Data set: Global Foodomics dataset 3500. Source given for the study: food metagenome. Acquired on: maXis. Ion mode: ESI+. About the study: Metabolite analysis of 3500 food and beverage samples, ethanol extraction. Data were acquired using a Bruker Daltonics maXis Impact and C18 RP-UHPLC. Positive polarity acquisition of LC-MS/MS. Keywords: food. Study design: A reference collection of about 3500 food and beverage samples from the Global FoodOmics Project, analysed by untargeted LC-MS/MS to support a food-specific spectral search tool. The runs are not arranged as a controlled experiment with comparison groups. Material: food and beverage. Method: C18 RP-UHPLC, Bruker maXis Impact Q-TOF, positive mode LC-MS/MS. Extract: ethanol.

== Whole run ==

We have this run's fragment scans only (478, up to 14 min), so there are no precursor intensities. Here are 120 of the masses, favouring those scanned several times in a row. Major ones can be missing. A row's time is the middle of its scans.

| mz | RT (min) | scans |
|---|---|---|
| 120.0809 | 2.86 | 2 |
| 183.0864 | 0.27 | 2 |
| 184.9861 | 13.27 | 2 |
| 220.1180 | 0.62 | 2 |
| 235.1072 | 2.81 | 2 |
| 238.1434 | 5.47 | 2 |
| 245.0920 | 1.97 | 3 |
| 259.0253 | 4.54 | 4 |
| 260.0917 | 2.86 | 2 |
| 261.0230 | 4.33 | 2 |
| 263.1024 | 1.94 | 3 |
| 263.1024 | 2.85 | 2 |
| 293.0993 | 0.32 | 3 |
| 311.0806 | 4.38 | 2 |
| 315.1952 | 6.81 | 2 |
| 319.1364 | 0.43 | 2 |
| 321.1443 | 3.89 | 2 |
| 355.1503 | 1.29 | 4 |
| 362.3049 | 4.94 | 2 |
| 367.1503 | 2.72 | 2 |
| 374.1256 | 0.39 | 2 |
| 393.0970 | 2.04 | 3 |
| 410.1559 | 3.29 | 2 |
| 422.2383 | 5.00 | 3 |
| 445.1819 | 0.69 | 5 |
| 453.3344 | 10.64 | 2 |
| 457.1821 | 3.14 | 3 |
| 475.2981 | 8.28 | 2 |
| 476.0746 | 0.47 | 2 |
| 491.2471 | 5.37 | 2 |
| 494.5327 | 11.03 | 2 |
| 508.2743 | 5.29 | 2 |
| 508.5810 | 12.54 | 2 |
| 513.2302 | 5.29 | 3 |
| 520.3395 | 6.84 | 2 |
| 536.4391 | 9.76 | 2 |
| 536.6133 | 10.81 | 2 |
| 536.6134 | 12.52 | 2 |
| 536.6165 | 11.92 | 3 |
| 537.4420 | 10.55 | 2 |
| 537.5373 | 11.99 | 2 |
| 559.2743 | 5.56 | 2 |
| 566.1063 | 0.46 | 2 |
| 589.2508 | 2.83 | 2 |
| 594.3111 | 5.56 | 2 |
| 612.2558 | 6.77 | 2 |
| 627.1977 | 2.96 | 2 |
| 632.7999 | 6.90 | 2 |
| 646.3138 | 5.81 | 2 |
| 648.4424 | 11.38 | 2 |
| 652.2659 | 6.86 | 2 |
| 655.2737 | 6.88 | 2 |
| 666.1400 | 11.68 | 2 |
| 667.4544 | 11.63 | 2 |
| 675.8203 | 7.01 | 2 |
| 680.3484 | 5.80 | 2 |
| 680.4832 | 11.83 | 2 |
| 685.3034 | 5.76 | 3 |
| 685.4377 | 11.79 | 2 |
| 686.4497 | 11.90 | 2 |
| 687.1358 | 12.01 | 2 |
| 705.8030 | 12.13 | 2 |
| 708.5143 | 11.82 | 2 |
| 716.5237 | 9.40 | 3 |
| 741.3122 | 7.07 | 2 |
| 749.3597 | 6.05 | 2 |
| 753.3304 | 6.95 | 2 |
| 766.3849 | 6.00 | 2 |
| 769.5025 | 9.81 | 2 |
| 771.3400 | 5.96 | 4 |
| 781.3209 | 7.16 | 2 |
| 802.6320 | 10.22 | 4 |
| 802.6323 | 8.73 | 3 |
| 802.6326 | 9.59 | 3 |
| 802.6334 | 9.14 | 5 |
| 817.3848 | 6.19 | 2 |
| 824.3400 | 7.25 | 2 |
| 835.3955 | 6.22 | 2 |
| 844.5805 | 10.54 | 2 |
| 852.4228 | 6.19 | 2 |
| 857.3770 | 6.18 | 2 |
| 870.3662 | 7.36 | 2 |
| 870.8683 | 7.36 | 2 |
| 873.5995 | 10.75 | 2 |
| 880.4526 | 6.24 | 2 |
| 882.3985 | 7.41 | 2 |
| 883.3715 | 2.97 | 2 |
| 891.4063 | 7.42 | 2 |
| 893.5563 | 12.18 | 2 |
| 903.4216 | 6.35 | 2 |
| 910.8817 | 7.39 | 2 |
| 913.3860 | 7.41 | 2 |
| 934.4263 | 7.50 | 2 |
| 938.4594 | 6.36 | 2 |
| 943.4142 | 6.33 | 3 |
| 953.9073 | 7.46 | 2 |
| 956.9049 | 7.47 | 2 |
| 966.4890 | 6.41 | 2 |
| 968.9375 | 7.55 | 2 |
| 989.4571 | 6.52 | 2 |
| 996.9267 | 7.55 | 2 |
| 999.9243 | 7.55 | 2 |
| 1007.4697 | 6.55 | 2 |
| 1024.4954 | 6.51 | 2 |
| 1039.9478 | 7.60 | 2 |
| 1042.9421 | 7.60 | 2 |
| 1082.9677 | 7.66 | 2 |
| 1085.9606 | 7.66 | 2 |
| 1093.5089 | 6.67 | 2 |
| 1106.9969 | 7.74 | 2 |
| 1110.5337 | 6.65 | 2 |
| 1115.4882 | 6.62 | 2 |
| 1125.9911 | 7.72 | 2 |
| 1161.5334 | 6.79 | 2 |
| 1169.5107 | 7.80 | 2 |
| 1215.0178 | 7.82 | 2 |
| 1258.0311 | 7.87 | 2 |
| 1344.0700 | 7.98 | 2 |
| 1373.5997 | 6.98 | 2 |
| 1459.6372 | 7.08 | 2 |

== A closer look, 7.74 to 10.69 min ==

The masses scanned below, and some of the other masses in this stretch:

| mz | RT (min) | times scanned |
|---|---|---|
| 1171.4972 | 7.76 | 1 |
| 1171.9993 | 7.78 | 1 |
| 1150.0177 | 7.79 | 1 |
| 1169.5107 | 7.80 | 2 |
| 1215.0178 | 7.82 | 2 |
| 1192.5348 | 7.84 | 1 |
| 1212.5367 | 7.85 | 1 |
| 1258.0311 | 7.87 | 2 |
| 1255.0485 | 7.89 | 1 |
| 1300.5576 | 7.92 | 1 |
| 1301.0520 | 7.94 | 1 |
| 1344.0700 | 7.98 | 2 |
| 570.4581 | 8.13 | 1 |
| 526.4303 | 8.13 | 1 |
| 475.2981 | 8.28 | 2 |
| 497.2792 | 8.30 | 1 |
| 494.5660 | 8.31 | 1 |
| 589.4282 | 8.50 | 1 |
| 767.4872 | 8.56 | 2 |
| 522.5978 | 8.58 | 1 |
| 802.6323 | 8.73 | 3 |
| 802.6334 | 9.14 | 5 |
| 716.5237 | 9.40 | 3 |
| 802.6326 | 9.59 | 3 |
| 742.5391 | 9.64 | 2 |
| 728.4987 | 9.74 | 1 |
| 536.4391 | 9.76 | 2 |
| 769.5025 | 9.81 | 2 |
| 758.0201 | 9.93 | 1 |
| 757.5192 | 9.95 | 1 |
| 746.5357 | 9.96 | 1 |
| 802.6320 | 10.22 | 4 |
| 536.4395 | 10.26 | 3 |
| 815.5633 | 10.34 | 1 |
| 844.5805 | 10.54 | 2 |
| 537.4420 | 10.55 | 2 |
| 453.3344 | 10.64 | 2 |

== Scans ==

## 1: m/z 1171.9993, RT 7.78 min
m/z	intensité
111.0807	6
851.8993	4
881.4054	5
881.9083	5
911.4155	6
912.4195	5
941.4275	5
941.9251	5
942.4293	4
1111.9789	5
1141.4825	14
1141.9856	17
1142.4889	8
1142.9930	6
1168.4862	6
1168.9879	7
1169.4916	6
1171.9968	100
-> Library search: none. No confident formula. Precursor loses C2H4O2 to 1111.9789. Small ions: 111.0807 C7H11O+.

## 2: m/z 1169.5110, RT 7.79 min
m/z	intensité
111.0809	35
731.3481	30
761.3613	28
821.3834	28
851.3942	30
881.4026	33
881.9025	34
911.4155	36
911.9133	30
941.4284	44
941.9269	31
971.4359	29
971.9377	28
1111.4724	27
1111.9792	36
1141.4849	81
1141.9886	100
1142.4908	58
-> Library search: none. No confident formula. Small ions: 111.0809 C7H11O+.

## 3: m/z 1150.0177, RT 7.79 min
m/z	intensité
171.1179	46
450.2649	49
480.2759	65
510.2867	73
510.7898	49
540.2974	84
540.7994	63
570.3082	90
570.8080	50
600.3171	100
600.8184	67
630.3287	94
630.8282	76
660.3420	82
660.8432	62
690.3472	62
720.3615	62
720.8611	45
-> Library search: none. No confident formula.

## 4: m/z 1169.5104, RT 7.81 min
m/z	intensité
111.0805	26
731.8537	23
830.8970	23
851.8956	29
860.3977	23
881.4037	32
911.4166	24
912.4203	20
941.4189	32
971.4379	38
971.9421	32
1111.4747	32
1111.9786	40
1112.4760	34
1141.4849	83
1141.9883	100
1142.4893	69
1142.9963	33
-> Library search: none. No confident formula. Small ions: 111.0805 C7H11O+.

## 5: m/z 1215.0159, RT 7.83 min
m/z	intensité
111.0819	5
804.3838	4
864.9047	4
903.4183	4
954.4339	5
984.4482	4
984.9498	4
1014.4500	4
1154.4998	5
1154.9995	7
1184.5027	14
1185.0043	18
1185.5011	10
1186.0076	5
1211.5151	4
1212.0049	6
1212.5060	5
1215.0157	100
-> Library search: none. No confident formula. Precursor loses CH2O to 1185.0043, C2H4O2 to 1154.9995.

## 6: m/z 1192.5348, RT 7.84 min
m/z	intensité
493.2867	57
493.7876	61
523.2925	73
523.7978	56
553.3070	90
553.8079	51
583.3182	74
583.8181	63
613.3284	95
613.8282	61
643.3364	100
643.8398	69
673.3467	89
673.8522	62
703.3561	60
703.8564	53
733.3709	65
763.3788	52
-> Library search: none. No confident formula.

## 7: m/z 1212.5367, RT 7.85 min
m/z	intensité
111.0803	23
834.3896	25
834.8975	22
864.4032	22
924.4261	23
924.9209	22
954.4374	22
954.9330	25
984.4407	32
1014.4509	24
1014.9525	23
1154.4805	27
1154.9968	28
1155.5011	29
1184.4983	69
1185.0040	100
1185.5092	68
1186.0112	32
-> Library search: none. No confident formula. Small ions: 111.0803 C7H11O+.

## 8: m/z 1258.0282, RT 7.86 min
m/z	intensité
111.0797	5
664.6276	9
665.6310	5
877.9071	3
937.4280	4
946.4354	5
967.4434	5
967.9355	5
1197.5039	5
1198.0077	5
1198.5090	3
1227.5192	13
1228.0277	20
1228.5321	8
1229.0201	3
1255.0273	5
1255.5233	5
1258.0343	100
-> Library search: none. No confident formula. Precursor loses C2H4O2 to 1198.0077.

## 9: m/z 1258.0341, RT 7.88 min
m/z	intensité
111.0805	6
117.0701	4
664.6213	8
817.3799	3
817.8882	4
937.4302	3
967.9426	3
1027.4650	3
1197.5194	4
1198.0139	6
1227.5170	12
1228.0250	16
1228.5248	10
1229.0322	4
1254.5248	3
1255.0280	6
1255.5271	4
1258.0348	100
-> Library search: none. No confident formula. Precursor loses CH2O to 1228.0250, C2H4O2 to 1198.0139. Small ions: 117.0701 C9H9+, 111.0805 C7H11O+.

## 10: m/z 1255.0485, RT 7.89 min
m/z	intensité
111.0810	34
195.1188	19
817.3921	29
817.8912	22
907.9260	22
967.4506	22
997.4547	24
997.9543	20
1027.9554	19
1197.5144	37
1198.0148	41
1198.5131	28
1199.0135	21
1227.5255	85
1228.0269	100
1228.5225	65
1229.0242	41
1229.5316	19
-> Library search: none. No confident formula. Small ions: 111.0810 C7H11O+.

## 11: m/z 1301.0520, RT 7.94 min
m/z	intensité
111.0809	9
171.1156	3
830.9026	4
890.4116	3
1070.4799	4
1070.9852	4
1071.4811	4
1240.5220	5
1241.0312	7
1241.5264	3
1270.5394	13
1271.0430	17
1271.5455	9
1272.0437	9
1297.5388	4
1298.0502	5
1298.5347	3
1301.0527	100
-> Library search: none. No confident formula. Precursor loses CH2O to 1271.0430, C2H4O2 to 1241.0312. Small ions: 111.0809 C7H11O+.

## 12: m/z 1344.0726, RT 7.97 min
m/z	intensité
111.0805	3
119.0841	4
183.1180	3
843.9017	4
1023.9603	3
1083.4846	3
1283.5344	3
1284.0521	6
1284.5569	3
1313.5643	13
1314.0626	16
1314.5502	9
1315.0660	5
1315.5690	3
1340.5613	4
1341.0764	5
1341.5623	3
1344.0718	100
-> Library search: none. No confident formula. Precursor loses CH2O to 1314.0626, C2H4O2 to 1284.0521. Small ions: 111.0805 C7H11O+.

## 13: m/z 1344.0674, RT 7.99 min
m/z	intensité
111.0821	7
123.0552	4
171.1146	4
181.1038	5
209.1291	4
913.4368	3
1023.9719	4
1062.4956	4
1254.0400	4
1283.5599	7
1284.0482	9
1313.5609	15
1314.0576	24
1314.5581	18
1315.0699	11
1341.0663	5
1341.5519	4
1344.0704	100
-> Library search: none. No confident formula. Precursor loses CH2O to 1314.0576, C2H4O2 to 1284.0482. Small ions: 123.0552 C6H7N2O+.

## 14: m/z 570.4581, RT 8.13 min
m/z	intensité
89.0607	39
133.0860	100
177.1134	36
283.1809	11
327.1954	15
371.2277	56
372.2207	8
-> Best ion formula, uncertain: C29H64NO9+. A better scan would help confirm this. Confidence 0.70.
Assigned peaks:
  m/z 89.0607 C4H9O2+
  m/z 133.0860 C6H13O3+
  m/z 371.2277 C16H35O9+

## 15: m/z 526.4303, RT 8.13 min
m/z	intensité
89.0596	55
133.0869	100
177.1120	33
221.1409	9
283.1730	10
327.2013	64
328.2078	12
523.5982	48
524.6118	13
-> Ion C27H60NO8+, likely [M+NH4]+ of C27H56O8; structure open. Confidence 0.92. Class: Organooxygen compounds. A better scan would help confirm this.
Chance of each structure for C27H56O8 [M+NH4]+:
  CCCCCCCCCCCCCOCCOCCOCCOCCOCCOCCOCCO (0.15)
  CCCCCCCCCCCC(C)OCCOCCOCCOCCOCCOCCOCCO (in silico) (0.08)
  something else (0.77)
Assigned peaks:
  m/z 327.2013 C14H31O8+

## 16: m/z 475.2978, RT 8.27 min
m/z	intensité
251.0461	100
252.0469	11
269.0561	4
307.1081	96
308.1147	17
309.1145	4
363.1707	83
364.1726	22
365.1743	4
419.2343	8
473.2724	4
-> Ion C28H44O4P+, likely [M+H]+ of C28H43O4P; structure open.

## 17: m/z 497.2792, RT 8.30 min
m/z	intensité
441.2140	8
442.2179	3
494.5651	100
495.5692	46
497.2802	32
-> Appears at about the same time as scan 16, and together they fit one molecule, C28H43O4P, as [M+H]+ there and [M+Na]+ here. The ion is then C28H43NaO4P+.

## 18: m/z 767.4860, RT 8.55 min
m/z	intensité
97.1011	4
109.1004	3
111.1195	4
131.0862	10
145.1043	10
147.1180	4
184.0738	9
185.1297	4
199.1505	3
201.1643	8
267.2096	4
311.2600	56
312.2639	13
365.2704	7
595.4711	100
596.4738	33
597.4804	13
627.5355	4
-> Ion formula C42H72O10P+; adduct and structure open.

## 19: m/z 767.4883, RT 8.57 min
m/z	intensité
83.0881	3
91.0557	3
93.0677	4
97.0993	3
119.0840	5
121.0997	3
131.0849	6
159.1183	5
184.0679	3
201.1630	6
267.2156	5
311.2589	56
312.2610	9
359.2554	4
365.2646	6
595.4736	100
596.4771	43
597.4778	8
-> Ion C42H72O10P+, likely [M+H]+ of C42H71O10P; structure open. Confidence 0.97. Class: Glycerophospholipids.
Assigned peaks:
  m/z 131.0849 C10H11+
  m/z 201.1630 C15H21+
  m/z 311.2589 C19H35O3+
  m/z 595.4736 C39H63O4+

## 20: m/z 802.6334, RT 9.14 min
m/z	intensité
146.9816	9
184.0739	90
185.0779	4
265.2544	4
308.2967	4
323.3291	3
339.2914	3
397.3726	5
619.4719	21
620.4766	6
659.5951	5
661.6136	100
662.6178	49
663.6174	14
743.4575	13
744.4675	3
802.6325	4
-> Ion formula C45H89NO8P+; adduct and structure open. Confidence 0.97. Class: Glycerophospholipids. A better scan would help confirm this.
Assigned peaks:
  m/z 184.0739 C5H15NO4P+
  m/z 619.4719 C34H68O7P+
  m/z 659.5951 C43H79O4+
  m/z 661.6136 C43H81O4+
  m/z 802.6325 C45H89NO8P+ precursor

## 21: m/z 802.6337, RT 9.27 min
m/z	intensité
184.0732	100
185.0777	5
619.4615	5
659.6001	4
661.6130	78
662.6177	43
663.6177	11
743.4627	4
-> Ion formula C45H89NO8P+; adduct and structure open. Confidence 0.95. Class: Glycerophospholipids. A better scan would help confirm this.
Assigned peaks:
  m/z 184.0732 C5H15NO4P+
  m/z 659.6001 C43H79O4+
  m/z 661.6130 C43H81O4+

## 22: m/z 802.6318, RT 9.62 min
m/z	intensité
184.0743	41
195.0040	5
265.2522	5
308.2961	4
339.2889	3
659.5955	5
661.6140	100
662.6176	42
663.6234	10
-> Ion formula C45H89NO8P+; adduct and structure open. Confidence 0.99. Class: Glycerophospholipids.
Assigned peaks:
  m/z 184.0743 C5H15NO4P+
  m/z 265.2522 C18H33O+
  m/z 308.2961 C20H38NO+
  m/z 659.5955 C43H79O4+
  m/z 661.6140 C43H81O4+

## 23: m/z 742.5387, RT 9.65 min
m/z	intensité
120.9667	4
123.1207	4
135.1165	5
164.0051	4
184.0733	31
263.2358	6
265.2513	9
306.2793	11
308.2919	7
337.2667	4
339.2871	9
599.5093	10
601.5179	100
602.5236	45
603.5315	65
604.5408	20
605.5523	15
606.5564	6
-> Ion formula C41H77NO8P+; adduct and structure open. Confidence 0.97. Class: Glycerophospholipids. A better scan would help confirm this.
Assigned peaks:
  m/z 135.1165 C10H15+
  m/z 184.0733 C5H15NO4P+
  m/z 306.2793 C20H36NO+
  m/z 601.5179 C39H69O4+
  m/z 605.5523 C39H73O4+

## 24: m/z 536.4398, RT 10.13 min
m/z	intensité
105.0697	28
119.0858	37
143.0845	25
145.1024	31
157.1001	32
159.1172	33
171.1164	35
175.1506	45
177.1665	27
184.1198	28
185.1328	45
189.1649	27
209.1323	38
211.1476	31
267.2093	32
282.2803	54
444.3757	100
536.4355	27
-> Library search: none. No confident formula. Small ions: 171.1164 C13H15+, 159.1172 C12H15+, 119.0858 C9H11+, 105.0697 C8H9+.

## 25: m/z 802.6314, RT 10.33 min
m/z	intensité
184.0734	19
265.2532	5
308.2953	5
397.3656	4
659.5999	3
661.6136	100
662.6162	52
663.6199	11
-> Ion formula C45H89NO8P+; adduct and structure open. Confidence 0.99. Class: Glycerophospholipids.
Assigned peaks:
  m/z 184.0734 C5H15NO4P+
  m/z 265.2532 C18H33O+
  m/z 308.2953 C20H38NO+
  m/z 661.6136 C43H81O4+

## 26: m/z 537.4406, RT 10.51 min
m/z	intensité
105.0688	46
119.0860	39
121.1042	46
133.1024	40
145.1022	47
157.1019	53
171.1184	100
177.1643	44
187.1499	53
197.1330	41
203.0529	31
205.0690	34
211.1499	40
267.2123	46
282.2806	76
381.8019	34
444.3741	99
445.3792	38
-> Best ion formula, uncertain: C35H57N2O2+. This ion alone may not settle the call.

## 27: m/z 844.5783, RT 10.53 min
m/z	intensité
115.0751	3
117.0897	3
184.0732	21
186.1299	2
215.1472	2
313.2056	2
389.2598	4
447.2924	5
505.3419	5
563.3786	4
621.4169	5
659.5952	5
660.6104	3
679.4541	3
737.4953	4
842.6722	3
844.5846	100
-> Best ion formula, uncertain: C47H84NNaO8P+. This ion alone may not settle the call. Confidence 0.70.
Assigned peaks:
  m/z 115.0751 C6H11O2+
  m/z 505.3419 C28H51NaO4P+
  m/z 621.4169 C35H60NO6P+•
  m/z 660.6104 C46H78NO+
  m/z 844.5846 C47H84NNaO8P+ precursor

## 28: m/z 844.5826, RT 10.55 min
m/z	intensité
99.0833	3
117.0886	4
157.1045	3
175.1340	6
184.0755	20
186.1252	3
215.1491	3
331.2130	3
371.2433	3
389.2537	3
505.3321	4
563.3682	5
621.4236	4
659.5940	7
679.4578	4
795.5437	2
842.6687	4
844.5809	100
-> Best ion formula, uncertain: C47H84NNaO8P+. This ion alone may not settle the call. Confidence 0.82.
Assigned peaks:
  m/z 175.1340 C9H19O3+
  m/z 184.0755 C12H10NO+
  m/z 186.1252 C11H17NNa+
  m/z 505.3321 C29H48NO4P+•
  m/z 563.3682 C27H57NaO8P+
  m/z 659.5940 C41H80NaO4+
  m/z 844.5809 C47H84NNaO8P+ precursor

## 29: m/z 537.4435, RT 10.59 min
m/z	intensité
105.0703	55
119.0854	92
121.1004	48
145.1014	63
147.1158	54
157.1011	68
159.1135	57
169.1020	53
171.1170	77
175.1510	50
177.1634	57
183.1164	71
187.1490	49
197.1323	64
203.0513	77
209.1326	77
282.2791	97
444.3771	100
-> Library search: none. No confident formula. Small ions: 171.1170 C13H15+, 169.1020 C13H13+, 159.1135 C7H15N2O2+, 157.1011 C12H13+, 145.1014 C11H13+, 119.0854 C9H11+, 105.0703 C8H9+.

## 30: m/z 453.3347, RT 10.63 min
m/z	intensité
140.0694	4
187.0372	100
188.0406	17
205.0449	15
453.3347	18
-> Best ion formula, uncertain: C28H46NaO3+. Confidence 0.58.
Chance of each structure for C28H46O3 [M+Na]+:
  Cc1c(O)cc2c(c1C=O)OC(C)(CCCC(C)CCCC(C)CCCC(C)C)CC2 (0.11)
  Cc1cc(O)c(C=O)c2c1OC(C)(CCCC(C)CCCC(C)CCCC(C)C)CC2 (0.10)
  CC(=O)c1c(O)ccc2c1OC(C)(CCCC(C)CCCC(C)CCCC(C)C)CC2 (0.06)
  CC(=O)c1cc2c(cc1O)OC(C)(CCCC(C)CCCC(C)CCCC(C)C)CC2 (0.04)
  something else (0.69)
Assigned peaks:
  m/z 187.0372 C9H8NaO3+
  m/z 453.3347 C28H46NaO3+ precursor

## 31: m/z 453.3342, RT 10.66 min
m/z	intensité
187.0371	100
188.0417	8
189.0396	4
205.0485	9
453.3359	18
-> Best ion formula, uncertain: C28H46NaO3+. Confidence 0.58.
Chance of each structure for C28H46O3 [M+Na]+:
  Cc1c(O)cc2c(c1C=O)OC(C)(CCCC(C)CCCC(C)CCCC(C)C)CC2 (0.11)
  Cc1cc(O)c(C=O)c2c1OC(C)(CCCC(C)CCCC(C)CCCC(C)C)CC2 (0.10)
  CC(=O)c1c(O)ccc2c1OC(C)(CCCC(C)CCCC(C)CCCC(C)C)CC2 (0.06)
  CC(=O)c1cc2c(cc1O)OC(C)(CCCC(C)CCCC(C)CCCC(C)C)CC2 (0.04)
  something else (0.69)
Assigned peaks:
  m/z 187.0371 C9H8NaO3+
  m/z 453.3359 C28H46NaO3+ precursor

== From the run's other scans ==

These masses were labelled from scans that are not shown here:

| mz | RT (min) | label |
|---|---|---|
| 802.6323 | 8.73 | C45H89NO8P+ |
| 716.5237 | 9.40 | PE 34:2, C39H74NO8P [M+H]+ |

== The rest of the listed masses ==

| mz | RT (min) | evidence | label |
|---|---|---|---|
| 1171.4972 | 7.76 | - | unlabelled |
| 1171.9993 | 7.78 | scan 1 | unlabelled |
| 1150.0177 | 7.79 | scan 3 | unlabelled |
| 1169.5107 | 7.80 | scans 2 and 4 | unlabelled |
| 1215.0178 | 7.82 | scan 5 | unlabelled |
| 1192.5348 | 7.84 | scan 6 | unlabelled |
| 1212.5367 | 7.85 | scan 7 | unlabelled |
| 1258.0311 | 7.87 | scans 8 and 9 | unlabelled |
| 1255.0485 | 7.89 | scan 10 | unlabelled |
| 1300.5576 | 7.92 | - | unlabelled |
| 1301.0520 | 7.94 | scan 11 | unlabelled |
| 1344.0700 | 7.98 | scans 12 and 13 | unlabelled |
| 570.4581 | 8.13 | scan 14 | tentatively C29H64NO9+ |
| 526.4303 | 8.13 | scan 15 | probably C27H56O8 [M+NH4]+ |
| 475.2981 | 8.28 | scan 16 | probably C28H43O4P [M+H]+ |
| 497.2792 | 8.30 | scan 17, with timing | probably [M+Na]+ of the molecule that gives 475.2981 (C28H43O4P) |
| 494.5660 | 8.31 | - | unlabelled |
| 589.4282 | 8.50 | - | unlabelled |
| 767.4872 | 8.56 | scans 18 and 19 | probably C42H71O10P [M+H]+ |
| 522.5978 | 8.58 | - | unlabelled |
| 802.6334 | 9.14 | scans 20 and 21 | probably C45H89NO8P+ |
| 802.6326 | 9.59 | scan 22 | C45H89NO8P+ |
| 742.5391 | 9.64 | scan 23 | probably C41H77NO8P+ |
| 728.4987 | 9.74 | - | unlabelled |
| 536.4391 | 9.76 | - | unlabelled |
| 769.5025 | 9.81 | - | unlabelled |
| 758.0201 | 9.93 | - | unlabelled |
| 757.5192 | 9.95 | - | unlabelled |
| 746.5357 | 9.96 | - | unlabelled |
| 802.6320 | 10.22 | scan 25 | C45H89NO8P+ |
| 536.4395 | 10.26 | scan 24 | unlabelled |
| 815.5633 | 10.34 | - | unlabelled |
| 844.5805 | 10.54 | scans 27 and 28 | tentatively C47H84NNaO8P+ |
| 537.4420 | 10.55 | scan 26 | tentatively C35H57N2O2+ |
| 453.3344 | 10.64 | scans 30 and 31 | tentatively C28H46NaO3+ |

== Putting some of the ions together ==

- At 8.28 min, 2 masses probably come from one molecule, C28H43O4P: 475.2981 [M+H]+ and 497.2792 [M+Na]+.